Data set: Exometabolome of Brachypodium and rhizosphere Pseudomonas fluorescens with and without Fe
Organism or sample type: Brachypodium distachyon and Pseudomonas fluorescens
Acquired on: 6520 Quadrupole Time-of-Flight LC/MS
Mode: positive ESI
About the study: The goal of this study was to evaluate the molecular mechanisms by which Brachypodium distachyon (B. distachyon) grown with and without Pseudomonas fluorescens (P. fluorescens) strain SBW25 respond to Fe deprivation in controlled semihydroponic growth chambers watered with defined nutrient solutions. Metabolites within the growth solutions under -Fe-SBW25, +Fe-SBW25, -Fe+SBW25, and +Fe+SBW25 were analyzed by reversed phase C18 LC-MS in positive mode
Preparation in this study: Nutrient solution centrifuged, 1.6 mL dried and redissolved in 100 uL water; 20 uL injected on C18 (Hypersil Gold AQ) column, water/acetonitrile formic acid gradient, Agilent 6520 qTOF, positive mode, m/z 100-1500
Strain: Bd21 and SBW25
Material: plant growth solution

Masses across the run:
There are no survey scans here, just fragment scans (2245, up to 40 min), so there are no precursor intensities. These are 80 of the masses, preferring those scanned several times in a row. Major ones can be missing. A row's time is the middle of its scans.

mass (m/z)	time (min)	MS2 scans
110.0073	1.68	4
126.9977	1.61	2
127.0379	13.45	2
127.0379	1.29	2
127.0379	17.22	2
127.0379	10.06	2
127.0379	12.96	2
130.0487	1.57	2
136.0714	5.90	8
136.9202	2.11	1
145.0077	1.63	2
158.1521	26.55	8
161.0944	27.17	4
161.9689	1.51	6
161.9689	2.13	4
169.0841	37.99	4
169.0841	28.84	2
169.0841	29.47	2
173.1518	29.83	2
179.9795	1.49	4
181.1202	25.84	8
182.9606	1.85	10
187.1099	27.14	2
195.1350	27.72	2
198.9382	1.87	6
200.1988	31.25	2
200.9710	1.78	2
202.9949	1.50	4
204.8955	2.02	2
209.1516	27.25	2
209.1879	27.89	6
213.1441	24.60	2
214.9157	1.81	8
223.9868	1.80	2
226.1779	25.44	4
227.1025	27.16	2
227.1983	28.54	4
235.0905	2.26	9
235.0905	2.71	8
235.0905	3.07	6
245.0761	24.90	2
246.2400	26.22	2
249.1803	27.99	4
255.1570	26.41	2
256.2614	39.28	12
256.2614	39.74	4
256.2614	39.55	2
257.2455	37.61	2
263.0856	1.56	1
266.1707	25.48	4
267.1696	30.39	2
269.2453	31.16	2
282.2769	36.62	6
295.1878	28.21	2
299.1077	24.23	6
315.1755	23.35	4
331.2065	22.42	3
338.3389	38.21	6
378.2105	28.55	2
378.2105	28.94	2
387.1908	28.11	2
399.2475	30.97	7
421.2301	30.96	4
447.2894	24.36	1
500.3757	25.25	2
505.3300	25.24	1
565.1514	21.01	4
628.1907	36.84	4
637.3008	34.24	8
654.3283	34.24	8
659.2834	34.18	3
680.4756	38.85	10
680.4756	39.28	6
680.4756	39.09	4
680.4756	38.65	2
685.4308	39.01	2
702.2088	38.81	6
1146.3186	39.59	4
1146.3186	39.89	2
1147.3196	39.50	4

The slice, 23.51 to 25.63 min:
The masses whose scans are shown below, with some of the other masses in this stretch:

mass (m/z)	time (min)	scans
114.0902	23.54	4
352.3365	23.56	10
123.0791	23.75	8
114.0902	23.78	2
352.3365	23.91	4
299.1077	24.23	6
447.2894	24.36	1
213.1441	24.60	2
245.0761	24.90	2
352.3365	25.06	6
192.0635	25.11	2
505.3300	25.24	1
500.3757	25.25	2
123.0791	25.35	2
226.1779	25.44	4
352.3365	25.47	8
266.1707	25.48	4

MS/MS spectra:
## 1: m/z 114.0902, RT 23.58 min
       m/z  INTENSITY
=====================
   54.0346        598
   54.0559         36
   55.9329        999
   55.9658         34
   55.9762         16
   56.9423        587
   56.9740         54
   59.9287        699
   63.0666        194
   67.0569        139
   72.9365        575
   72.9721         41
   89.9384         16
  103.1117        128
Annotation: Ion formula probably C6H12NO+. A better scan would help confirm this. Some main peaks are unassigned, so the spectrum may be mixed.

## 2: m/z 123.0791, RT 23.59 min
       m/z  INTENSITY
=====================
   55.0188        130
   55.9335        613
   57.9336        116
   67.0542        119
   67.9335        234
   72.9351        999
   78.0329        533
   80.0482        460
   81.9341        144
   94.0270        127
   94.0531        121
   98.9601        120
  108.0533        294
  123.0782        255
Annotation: Ion formula probably C8H11O+. Some main peaks are unassigned, so the spectrum may be mixed.

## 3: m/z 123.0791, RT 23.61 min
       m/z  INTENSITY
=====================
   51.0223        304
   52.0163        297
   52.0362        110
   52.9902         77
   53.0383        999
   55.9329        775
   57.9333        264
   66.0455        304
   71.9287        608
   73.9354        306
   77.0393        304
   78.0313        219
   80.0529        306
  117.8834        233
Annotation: C8H11O+; most likely C8H10O as [M+H]+. No structure assigned. Some main peaks are unassigned, so the spectrum may be mixed.

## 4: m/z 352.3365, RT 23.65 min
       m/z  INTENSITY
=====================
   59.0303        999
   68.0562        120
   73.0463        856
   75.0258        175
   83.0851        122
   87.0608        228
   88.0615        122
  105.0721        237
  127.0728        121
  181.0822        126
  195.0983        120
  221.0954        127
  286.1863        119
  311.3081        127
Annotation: Fragments with one fitting formula: 83.0851 C6H11+.

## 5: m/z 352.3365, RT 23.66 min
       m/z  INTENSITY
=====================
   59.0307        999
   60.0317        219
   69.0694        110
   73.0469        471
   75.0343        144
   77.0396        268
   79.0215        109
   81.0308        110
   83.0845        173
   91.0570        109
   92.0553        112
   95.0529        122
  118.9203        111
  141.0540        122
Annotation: Fragments with one fitting formula: 141.0540 C7H9O3+, 83.0845 C6H11+, 69.0694 C5H9+.

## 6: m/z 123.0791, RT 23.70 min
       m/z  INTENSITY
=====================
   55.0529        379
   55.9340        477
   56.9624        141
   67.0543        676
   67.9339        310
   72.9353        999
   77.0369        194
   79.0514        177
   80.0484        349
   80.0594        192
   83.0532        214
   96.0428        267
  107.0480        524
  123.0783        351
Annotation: Ion formula probably C8H11O+. Some main peaks are unassigned, so the spectrum may be mixed.

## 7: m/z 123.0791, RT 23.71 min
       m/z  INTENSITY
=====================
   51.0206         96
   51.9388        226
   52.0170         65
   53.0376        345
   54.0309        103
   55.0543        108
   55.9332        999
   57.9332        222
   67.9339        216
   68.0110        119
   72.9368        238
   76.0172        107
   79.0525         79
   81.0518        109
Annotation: Ion formula probably C8H11O+. A better scan would help confirm this. Some main peaks are unassigned, so the spectrum may be mixed.

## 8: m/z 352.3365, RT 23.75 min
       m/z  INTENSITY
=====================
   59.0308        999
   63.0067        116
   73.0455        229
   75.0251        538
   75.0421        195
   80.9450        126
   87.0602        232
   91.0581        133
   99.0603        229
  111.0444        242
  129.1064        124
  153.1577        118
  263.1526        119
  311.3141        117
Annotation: Not annotated.

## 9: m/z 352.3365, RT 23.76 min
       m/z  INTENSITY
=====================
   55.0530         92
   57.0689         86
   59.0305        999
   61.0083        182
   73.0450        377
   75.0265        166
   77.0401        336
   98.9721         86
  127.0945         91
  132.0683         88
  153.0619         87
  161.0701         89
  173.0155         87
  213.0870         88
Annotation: Fragments with one fitting formula: 57.0689 C4H9+, 55.0530 C4H7+.

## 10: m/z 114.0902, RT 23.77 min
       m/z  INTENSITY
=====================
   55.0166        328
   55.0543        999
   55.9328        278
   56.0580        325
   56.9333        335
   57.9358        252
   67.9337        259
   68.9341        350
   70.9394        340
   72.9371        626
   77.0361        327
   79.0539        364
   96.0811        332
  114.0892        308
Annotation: Ion formula C6H12NO+; adduct and structure open. A better scan would help confirm this. Some main peaks are unassigned, so the spectrum may be mixed.

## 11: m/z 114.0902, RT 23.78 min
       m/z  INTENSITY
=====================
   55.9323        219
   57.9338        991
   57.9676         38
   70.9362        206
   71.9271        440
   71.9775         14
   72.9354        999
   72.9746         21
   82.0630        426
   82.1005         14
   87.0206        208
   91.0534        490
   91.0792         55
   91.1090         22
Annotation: Ion formula probably C6H12NO+. Some main peaks are unassigned, so the spectrum may be mixed.

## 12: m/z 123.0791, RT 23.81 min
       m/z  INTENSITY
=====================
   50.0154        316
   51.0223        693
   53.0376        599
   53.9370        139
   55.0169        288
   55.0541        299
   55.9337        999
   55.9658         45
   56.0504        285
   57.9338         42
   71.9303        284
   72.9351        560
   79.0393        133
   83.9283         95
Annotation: C8H11O+; most likely C8H10O as [M+H]+. No structure assigned. Some main peaks are unassigned, so the spectrum may be mixed.

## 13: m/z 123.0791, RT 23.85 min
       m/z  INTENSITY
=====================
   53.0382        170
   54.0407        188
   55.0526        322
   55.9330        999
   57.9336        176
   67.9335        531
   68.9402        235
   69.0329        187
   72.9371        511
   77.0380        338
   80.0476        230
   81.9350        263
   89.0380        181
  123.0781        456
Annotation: Ion formula probably C8H11O+. Some main peaks are unassigned, so the spectrum may be mixed.

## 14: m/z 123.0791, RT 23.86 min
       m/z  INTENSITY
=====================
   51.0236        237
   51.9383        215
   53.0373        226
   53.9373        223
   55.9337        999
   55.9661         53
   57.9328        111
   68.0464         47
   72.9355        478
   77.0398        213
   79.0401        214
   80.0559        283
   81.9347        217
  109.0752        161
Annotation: Ion formula probably C8H11O+. A better scan would help confirm this. Some main peaks are unassigned, so the spectrum may be mixed.

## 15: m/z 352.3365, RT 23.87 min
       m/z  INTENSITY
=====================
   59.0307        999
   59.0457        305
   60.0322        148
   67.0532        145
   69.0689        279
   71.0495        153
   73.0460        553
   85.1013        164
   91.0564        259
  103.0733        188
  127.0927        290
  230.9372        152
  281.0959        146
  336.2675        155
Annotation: Fragments with one fitting formula: 85.1013 C6H13+, 71.0495 C4H7O+, 69.0689 C5H9+, 67.0532 C5H7+.

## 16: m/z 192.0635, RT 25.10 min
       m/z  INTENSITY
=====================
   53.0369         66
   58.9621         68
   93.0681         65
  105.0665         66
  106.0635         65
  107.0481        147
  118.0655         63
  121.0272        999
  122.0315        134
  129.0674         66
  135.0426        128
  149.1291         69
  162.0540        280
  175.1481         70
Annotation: C10H10NO3+; most likely C10H9NO3 as [M+H]+. No structure assigned.
Fragment ions: 162.0540 C9H8NO2+ | 135.0426 C8H7O2+ | 121.0272 C7H5O2+ | 107.0481 C7H7O+ | 106.0635 C7H8N+ | 93.0681 C7H9+

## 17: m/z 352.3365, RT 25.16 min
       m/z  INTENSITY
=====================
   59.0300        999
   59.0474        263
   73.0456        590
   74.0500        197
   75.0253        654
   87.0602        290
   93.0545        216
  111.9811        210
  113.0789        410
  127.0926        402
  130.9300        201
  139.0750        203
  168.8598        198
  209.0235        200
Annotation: Fragments with one fitting formula: 139.0750 C8H11O2+, 93.0545 C3H9O3+.

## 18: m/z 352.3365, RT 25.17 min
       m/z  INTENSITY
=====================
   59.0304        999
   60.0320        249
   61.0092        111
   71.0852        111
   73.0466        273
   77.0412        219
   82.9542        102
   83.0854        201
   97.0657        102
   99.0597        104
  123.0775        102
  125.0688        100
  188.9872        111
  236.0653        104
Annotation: Fragments with one fitting formula: 83.0854 C6H11+, 71.0852 C5H11+.

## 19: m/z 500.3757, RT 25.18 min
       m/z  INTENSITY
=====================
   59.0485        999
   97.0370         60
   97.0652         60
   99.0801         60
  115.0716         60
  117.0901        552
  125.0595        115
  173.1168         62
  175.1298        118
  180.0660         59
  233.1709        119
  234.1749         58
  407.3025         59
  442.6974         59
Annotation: Likely PPG (8), CC(O)COC(C)COC(C)COC(C)COC(C)COC(C)COC(C)COC(C)CO (C24H50O9, [M+NH4]+). Likely class: Organooxygen compounds.
Fragment ions: 173.1168 C9H17O3+ | 125.0595 C7H9O2+ | 117.0901 C6H13O2+ | 99.0801 C6H11O+ | 59.0485 C3H7O+
Candidates for C24H50O9 [M+NH4]+, with the chance of each: PPG (8), CC(O)COC(C)COC(C)COC(C)COC(C)COC(C)COC(C)COC(C)CO (0.83) | other (0.17)

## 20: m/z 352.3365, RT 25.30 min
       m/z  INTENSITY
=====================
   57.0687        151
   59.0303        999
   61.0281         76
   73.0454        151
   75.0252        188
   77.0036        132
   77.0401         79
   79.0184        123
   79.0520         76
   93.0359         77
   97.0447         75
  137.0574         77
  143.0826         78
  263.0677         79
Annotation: Fragments with one fitting formula: 61.0281 C2H5O2+, 57.0687 C4H9+.

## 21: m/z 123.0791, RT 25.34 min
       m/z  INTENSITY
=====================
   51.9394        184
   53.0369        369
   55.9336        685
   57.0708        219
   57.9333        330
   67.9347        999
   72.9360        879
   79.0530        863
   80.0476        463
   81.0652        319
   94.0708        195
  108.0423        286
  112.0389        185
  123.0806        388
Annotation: Ion formula probably C8H11O+. Some main peaks are unassigned, so the spectrum may be mixed.

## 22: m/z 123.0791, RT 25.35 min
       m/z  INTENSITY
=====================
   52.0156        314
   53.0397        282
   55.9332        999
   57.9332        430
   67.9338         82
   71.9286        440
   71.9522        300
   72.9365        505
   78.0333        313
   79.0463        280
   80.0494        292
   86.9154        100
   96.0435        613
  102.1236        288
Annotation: Ion formula probably C8H11O+. A better scan would help confirm this. Some main peaks are unassigned, so the spectrum may be mixed.

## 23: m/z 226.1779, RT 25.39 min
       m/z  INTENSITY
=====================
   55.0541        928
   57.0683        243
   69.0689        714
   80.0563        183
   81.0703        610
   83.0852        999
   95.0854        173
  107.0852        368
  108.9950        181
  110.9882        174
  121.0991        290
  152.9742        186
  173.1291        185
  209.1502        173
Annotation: Ion formula C13H24NO2+; adduct and structure open.
Fragment ions: 121.0991 C9H13+ | 107.0852 C8H11+ | 95.0854 C7H11+ | 83.0852 C6H11+ | 81.0703 C6H9+ | 69.0689 C5H9+ | 55.0541 C4H7+

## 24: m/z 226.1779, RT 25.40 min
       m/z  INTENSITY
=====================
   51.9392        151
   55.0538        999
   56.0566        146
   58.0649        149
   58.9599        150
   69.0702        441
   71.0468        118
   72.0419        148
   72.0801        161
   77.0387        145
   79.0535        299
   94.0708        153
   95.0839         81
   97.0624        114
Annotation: Ion formula C13H24NO2+; adduct and structure open.
Fragment ions: 95.0839 C7H11+ | 79.0535 C6H7+ | 77.0387 C6H5+ | 72.0801 C4H10N+ | 69.0702 C5H9+ | 58.0649 C3H8N+ | 55.0538 C4H7+

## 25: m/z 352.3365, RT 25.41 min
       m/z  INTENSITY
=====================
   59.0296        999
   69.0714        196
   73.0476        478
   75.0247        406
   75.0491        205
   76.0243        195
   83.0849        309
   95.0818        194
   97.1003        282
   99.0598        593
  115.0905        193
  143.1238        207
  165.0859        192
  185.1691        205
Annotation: Fragments with one fitting formula: 97.1003 C7H13+, 83.0849 C6H11+.

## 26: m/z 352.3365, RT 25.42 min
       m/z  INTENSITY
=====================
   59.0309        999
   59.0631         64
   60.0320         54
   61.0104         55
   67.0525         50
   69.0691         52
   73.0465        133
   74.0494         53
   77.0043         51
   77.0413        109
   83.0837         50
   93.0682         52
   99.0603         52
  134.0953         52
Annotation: Fragments with one fitting formula: 134.0953 C9H12N+, 69.0691 C5H9+.

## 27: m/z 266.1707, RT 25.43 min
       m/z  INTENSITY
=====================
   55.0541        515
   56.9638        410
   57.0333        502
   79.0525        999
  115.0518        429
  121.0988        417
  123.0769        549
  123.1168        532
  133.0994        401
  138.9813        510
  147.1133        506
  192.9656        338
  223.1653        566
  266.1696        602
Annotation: Neutral losses: HNCO to 223.1653. Fragments with one fitting formula: 123.1168 C9H15+, 57.0333 C3H5O+, 55.0541 C4H7+.

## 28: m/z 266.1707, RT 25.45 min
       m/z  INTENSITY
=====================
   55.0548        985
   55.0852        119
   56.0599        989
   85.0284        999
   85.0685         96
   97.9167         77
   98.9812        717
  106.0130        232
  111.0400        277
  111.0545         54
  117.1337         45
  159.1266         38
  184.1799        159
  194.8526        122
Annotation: Fragments with one fitting formula: 85.0284 C4H5O2+, 55.0548 C4H7+.

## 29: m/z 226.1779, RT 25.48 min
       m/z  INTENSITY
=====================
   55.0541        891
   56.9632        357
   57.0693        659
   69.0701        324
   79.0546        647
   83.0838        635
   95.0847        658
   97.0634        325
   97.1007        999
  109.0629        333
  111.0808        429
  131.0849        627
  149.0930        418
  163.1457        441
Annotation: Ion formula C13H24NO2+; adduct and structure open.
Fragment ions: 163.1457 C12H19+ | 131.0849 C10H11+ | 109.0629 C7H9O+ | 97.1007 C7H13+ | 97.0634 C6H9O+ | 95.0847 C7H11+ | 83.0838 C6H11+ | 79.0546 C6H7+ | 69.0701 C5H9+ | 57.0693 C4H9+ | 55.0541 C4H7+

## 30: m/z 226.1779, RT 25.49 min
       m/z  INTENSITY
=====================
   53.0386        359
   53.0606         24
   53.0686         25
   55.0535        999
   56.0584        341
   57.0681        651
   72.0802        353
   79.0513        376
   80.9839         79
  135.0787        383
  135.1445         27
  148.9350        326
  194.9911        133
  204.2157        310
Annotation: Ion formula probably C13H24NO2+. Some main peaks are unassigned, so the spectrum may be mixed.

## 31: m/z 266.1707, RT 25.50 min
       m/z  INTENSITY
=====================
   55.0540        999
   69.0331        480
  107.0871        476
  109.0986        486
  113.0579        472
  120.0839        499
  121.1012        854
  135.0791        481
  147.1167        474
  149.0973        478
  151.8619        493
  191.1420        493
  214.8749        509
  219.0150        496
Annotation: Fragments with one fitting formula: 55.0540 C4H7+.

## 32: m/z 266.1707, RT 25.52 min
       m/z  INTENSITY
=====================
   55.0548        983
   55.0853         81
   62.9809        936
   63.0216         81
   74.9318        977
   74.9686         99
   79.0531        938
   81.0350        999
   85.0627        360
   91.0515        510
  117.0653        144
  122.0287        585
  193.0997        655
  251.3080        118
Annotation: Fragments with one fitting formula: 55.0548 C4H7+.

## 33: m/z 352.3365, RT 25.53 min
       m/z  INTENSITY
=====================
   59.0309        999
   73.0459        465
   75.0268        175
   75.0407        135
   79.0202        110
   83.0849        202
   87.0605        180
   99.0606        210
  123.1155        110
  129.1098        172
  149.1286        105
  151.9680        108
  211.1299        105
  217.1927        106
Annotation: Fragments with one fitting formula: 123.1155 C9H15+, 83.0849 C6H11+.

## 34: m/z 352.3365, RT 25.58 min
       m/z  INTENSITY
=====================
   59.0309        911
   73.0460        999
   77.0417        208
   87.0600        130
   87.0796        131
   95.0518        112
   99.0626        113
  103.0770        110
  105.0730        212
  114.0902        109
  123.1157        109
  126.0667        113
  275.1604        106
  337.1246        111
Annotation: Fragments with one fitting formula: 123.1157 C9H15+.

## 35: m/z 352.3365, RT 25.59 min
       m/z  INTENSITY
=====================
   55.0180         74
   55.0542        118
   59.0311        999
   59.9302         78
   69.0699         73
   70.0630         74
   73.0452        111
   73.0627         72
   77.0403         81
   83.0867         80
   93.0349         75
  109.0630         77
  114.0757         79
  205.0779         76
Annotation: Fragments with one fitting formula: 69.0699 C5H9+, 55.0542 C4H7+, 55.0180 C3H3O+.

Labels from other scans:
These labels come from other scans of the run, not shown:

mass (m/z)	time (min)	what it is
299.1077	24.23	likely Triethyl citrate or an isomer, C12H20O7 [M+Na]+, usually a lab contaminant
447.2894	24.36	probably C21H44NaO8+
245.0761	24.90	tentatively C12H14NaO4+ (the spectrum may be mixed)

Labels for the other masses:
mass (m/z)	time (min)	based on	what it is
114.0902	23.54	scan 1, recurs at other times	tentatively C6H12NO+ (the spectrum may be mixed) (perhaps background, or a peak's tail)
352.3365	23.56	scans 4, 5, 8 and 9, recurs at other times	unassigned (perhaps background, or a peak's tail)
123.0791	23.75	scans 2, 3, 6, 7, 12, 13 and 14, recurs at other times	probably C8H10O [M+H]+ (the spectrum may be mixed) (perhaps background, or a peak's tail)
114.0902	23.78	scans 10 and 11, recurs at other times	probably C6H12NO+ (the spectrum may be mixed) (perhaps background, or a peak's tail)
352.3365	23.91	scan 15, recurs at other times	unassigned (perhaps background, or a peak's tail)
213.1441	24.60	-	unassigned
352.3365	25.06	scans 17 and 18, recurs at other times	unassigned (perhaps background, or a peak's tail)
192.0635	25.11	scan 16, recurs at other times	probably C10H9NO3 [M+H]+ (perhaps background, or a peak's tail)
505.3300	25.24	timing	probably [M+Na]+ of the molecule that gives 500.3757 (likely PPG (8)), usually a lab contaminant
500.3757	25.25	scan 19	likely PPG (8), C24H50O9 [M+NH4]+, usually a lab contaminant
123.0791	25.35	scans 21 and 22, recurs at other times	tentatively C8H11O+ (the spectrum may be mixed) (perhaps background, or a peak's tail)
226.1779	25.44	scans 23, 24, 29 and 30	C13H24NO2+
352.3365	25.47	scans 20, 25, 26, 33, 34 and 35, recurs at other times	unassigned (perhaps background, or a peak's tail)
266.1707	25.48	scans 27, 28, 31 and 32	unassigned

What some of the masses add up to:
- At 25.25 min, 2 masses probably come from one molecule, likely PPG (8) (C24H50O9), usually a lab contaminant: 500.3757 [M+NH4]+ and 505.3300 [M+Na]+.